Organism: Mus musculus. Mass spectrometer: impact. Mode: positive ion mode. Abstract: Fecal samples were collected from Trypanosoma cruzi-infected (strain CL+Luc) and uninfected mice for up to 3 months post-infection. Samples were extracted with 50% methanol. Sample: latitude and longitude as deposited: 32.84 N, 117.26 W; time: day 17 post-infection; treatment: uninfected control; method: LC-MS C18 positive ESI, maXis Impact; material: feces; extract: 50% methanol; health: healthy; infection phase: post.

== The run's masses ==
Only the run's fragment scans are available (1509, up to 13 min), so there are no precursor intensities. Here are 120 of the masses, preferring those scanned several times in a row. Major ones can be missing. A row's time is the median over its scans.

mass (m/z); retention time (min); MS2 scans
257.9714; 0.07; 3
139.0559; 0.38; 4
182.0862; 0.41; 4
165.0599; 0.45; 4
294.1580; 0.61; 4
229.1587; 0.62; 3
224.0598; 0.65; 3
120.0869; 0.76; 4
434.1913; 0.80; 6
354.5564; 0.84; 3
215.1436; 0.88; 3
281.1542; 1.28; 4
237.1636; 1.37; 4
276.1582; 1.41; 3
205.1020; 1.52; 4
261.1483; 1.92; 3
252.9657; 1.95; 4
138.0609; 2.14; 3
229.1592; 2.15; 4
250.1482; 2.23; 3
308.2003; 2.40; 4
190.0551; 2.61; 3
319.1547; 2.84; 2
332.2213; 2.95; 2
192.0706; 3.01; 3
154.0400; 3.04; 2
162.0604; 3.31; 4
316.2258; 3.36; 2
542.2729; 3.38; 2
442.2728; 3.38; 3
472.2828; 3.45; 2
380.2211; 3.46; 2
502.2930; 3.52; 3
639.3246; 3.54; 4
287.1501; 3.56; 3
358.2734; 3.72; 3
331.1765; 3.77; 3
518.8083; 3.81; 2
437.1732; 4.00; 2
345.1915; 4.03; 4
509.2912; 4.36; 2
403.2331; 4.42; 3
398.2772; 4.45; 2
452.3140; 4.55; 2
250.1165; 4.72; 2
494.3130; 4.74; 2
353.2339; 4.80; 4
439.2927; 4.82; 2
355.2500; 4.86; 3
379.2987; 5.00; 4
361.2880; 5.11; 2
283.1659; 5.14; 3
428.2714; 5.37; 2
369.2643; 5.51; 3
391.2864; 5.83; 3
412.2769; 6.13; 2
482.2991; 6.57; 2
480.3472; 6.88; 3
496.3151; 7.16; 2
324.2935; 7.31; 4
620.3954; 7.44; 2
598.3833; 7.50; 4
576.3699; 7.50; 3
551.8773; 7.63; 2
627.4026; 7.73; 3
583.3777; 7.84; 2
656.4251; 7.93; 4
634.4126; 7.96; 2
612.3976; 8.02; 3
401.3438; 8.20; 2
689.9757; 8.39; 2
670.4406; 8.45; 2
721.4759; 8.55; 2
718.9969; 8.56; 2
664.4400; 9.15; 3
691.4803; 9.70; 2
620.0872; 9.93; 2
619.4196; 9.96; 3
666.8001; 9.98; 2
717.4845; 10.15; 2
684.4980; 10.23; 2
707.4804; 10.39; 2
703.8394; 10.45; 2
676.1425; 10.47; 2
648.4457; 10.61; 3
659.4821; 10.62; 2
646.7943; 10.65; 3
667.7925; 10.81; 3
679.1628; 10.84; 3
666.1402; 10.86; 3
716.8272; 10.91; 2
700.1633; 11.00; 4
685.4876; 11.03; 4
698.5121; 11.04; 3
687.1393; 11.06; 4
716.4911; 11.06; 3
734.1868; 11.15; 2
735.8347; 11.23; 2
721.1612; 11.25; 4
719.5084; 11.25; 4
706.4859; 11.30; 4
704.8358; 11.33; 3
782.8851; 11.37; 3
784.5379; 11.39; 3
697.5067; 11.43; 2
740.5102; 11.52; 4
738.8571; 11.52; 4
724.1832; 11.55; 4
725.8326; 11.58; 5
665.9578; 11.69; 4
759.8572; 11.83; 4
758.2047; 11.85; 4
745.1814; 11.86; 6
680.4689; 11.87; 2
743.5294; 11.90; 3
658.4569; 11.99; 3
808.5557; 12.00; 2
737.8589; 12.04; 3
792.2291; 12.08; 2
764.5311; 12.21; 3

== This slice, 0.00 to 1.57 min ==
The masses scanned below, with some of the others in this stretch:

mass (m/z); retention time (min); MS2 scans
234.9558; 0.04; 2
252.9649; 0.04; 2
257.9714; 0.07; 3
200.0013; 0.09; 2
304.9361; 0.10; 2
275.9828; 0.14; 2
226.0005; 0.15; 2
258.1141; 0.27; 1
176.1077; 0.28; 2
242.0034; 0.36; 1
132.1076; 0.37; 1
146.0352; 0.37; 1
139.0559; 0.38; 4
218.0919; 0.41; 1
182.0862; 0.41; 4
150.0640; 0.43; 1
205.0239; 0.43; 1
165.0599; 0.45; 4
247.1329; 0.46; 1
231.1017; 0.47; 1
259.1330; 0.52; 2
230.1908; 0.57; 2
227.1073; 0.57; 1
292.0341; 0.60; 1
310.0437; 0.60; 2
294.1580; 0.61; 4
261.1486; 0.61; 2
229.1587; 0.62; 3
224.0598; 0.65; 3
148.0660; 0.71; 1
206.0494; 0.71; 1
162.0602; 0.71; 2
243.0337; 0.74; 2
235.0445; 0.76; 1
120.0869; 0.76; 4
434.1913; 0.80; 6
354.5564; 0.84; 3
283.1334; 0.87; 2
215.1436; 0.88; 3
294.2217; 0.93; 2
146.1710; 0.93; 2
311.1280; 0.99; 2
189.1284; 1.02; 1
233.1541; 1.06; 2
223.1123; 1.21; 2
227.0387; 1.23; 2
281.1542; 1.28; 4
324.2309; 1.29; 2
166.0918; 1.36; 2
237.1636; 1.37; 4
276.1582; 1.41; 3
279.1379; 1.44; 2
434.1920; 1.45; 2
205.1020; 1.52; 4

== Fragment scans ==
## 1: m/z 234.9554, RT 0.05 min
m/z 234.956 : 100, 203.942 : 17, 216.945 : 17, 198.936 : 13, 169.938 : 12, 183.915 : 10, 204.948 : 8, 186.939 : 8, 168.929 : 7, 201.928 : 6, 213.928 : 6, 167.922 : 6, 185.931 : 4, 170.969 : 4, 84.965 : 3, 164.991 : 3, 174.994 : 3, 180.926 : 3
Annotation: Likely inorganic or metal-containing ion.

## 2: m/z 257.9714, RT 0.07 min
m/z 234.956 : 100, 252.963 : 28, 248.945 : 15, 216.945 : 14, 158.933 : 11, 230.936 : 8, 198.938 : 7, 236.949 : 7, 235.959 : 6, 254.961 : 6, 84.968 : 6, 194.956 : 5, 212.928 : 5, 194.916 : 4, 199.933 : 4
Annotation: Likely inorganic or metal-containing ion.

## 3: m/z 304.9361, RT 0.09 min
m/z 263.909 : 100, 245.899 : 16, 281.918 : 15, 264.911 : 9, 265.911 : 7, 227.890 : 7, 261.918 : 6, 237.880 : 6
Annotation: Likely inorganic or metal-containing ion.

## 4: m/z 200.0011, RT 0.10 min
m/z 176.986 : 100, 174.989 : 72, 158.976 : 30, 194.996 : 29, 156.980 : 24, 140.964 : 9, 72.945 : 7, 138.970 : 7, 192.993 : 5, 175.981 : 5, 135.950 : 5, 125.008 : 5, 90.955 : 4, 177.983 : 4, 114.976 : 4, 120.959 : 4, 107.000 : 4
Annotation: Likely inorganic or metal-containing ion.

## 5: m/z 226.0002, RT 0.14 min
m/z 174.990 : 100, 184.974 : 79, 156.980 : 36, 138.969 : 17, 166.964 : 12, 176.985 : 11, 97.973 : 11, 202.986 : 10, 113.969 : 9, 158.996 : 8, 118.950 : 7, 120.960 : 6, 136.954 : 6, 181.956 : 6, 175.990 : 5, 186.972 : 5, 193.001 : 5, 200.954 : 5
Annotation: Likely inorganic or metal-containing ion.

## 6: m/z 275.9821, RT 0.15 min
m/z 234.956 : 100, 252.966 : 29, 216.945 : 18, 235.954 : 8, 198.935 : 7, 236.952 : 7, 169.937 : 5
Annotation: Likely inorganic or metal-containing ion.

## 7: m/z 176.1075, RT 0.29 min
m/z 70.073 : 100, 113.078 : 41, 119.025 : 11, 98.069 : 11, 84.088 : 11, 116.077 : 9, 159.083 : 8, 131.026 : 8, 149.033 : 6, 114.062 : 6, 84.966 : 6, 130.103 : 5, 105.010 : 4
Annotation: Ion formula probably C11H14NO+. This ion alone may not settle the call. Much of the strong signal is not assigned to this ion.

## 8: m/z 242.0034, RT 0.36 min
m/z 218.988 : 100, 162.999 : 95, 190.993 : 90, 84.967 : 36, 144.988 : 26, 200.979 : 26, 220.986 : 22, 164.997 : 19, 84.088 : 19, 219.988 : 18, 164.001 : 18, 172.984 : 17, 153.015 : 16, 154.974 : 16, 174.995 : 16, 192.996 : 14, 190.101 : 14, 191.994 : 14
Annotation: Likely inorganic or metal-containing ion.

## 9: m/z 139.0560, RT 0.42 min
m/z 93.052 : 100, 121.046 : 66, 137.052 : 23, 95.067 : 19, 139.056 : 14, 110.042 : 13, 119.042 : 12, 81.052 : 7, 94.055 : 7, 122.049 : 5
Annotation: Mass differences fit H2O to 121.046, CH2O2 to 93.052.

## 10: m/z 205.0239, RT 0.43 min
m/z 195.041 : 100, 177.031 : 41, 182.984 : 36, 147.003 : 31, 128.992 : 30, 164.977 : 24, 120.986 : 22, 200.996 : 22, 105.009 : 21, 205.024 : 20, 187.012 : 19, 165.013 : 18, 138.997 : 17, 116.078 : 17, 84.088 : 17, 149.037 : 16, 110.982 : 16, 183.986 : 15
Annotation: Probably not a sample metabolite as such: iron adduct ion, FeC6H15NOS+.

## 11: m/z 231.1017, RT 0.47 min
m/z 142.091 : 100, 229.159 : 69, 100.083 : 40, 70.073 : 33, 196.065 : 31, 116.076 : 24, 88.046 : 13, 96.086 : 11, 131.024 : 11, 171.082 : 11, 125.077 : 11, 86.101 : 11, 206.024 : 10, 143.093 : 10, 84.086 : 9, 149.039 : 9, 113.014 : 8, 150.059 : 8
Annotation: Mass differences fit H2O + NH3 to 196.065, C2H4O2 to 171.082.

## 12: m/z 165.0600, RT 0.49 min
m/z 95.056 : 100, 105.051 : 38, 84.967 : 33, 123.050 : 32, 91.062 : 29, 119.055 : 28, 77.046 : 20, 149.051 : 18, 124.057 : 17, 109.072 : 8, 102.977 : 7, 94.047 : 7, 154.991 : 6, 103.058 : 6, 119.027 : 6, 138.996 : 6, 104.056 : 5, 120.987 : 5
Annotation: Mass differences fit C2H2O to 123.050, CH2O2 to 119.055.

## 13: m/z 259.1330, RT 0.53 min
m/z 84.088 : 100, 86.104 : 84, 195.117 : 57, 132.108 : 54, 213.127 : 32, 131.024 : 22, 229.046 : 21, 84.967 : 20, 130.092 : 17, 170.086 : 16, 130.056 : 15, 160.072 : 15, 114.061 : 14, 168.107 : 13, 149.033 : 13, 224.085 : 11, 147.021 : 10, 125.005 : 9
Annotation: Mass differences fit CH2O2 to 213.127, CH2O2 + H2O to 195.117.

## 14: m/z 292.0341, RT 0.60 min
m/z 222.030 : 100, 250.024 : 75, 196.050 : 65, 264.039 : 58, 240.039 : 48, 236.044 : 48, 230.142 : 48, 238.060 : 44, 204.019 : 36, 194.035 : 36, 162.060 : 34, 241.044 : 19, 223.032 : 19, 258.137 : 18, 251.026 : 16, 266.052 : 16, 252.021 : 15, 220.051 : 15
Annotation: Probably not a sample metabolite as such: calcium adduct ion, CaC12H14NO3S+.

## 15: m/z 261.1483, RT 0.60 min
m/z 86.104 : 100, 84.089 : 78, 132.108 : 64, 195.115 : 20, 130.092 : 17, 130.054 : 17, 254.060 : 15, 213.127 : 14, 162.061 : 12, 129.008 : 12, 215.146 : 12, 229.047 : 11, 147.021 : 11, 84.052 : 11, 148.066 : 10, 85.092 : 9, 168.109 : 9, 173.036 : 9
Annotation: Ion formula probably C11H21N2O5+. This scan alone may not settle the call. Much of the strong signal is not assigned to this ion.

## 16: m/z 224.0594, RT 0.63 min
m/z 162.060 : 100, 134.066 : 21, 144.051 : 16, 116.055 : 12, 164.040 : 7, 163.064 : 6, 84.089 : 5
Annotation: Ion formula probably C7H14NO5S+. This ion alone may not settle the call.

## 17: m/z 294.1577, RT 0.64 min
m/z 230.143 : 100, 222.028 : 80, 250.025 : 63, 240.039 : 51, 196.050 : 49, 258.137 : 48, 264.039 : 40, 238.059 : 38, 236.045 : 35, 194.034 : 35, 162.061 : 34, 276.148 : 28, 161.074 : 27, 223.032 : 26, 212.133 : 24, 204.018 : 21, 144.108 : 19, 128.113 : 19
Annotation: Probably not a sample metabolite as such: calcium adduct ion, CaC9H26N4O4+.

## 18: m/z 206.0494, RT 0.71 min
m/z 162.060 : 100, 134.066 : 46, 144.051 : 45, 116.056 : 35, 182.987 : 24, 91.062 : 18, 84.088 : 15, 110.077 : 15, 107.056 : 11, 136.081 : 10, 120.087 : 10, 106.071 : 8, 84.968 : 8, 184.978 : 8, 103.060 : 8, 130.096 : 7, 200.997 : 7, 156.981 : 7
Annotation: Mass differences fit CO2 to 162.060. Ion formula probably C7H12NO4S+. This scan alone may not settle the call.

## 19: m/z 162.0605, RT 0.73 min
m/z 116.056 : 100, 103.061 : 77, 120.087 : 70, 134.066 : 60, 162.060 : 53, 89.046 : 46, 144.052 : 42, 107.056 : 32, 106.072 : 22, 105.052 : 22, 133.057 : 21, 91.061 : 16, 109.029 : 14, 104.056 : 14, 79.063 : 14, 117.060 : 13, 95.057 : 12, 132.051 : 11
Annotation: Mass differences fit CO to 134.066, CH2O to 132.051, CH2O2 to 116.056. Ion formula probably C6H12NO2S+. This scan alone may not settle the call.

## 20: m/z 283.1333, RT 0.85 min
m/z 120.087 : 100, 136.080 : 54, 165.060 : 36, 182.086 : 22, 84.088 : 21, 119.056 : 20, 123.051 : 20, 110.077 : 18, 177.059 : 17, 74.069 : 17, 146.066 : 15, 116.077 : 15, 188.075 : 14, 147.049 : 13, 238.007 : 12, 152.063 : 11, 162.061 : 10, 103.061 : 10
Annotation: Ion formula probably C13H19N2O5+. Much of the strong signal is not assigned to this ion.

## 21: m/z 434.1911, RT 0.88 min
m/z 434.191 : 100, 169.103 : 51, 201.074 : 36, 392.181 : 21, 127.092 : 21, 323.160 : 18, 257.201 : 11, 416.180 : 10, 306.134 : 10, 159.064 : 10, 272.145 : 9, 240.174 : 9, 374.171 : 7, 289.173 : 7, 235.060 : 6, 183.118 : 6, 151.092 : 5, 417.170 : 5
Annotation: Mass differences fit H2O to 416.180, C2H2O to 392.181, C2H4O2 to 374.171. Likely formula C17H31N5O4S2 ([M+H]+, ion C17H32N5O4S2+). This scan alone may not settle the call.

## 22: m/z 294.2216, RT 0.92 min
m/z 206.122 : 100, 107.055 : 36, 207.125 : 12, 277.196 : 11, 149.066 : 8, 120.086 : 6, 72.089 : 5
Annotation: Mass differences fit NH3 to 277.196. Ion formula probably C16H28N3O2+. This scan alone may not settle the call. Much of the strong signal is not assigned to this ion.

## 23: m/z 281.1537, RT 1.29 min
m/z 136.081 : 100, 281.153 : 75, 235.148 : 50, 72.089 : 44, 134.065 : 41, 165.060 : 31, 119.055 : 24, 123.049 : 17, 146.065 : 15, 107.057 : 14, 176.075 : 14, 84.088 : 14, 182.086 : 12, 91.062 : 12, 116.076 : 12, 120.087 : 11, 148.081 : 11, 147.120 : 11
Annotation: Mass differences fit CH2O2 to 235.148. Ion formula probably C14H21N2O4+. This scan alone may not settle the call. Much of the strong signal is not assigned to this ion.

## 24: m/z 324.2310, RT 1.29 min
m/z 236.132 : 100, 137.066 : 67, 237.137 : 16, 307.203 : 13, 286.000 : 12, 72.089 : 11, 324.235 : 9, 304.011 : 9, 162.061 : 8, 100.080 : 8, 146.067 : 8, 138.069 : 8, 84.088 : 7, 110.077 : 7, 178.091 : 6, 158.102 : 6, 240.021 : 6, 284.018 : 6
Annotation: Mass differences fit NH3 to 307.203. Likely formula C17H29N3O3 ([M+H]+, ion C17H30N3O3+). Much of the strong signal is not assigned to this ion.

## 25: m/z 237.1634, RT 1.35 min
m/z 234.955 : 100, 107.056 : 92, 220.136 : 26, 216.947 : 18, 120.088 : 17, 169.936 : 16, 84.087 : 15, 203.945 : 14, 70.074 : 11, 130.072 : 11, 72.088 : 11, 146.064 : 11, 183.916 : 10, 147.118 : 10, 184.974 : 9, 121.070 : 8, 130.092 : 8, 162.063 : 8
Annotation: Mass differences fit NH3 to 220.136. Fragments with one fitting formula: 147.118 C11H15+.

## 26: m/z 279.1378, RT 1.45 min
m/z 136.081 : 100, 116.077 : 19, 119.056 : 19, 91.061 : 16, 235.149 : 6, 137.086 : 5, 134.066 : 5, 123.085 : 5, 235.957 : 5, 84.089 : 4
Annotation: Ion formula probably C14H19N2O4+. This scan alone may not settle the call. Much of the strong signal is not assigned to this ion.

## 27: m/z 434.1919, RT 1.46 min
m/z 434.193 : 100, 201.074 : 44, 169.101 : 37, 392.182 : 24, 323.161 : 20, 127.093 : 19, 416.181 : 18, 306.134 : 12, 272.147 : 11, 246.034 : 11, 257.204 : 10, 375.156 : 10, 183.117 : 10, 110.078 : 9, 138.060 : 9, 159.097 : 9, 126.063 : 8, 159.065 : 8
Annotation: Mass differences fit H2O to 416.181, C2H2O to 392.182. Likely formula C17H31N5O4S2 ([M+H]+, ion C17H32N5O4S2+). This scan alone may not settle the call.

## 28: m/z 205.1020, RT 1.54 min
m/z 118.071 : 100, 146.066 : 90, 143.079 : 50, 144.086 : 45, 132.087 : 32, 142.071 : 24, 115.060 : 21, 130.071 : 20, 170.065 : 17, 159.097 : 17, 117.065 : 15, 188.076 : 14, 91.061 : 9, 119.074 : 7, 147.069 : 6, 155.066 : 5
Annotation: Mass differences fit NH3 to 188.076, H2O + NH3 to 170.065, CH2O2 to 159.097, C2H5NO2 to 130.071.

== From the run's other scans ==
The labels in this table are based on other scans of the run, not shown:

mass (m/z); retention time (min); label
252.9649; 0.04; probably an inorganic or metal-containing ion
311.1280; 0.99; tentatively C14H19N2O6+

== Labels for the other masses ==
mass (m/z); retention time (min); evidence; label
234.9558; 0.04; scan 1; probably an inorganic or metal-containing ion
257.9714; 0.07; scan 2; probably an inorganic or metal-containing ion
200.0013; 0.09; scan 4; probably an inorganic or metal-containing ion
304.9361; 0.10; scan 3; probably an inorganic or metal-containing ion
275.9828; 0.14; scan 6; probably an inorganic or metal-containing ion
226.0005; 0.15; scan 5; probably an inorganic or metal-containing ion
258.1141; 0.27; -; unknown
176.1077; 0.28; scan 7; tentatively C11H14NO+ (the spectrum may be mixed)
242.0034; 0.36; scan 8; probably an inorganic or metal-containing ion
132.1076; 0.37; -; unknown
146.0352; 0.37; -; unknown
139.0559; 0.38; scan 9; unknown
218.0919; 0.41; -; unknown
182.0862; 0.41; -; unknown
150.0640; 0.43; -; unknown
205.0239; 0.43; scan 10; probably an iron adduct ion
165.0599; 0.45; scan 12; unknown
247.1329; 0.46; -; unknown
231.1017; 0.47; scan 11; unknown
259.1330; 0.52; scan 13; unknown
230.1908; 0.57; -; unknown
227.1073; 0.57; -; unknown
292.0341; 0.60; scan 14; probably a calcium adduct ion
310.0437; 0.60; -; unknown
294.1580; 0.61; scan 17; probably a calcium adduct ion
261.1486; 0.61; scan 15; tentatively C11H21N2O5+ (the spectrum may be mixed)
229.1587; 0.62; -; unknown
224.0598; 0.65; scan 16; tentatively C7H14NO5S+
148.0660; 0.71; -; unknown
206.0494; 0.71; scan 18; tentatively C7H12NO4S+
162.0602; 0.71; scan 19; tentatively C6H12NO2S+
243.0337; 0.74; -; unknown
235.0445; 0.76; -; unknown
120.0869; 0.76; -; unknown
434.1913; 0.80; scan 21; probably C17H31N5O4S2 [M+H]+
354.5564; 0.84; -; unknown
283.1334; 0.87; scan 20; tentatively C13H19N2O5+ (the spectrum may be mixed)
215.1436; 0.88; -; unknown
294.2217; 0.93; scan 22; tentatively C16H28N3O2+ (the spectrum may be mixed)
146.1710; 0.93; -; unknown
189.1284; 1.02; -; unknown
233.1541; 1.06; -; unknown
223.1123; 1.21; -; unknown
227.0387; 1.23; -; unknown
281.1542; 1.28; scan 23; tentatively C14H21N2O4+ (the spectrum may be mixed)
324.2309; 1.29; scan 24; probably C17H29N3O3 [M+H]+ (the spectrum may be mixed)
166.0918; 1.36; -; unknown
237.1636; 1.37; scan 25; unknown
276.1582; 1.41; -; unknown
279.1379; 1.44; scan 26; tentatively C14H19N2O4+ (the spectrum may be mixed)
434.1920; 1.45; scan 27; probably C17H31N5O4S2 [M+H]+
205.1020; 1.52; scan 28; unknown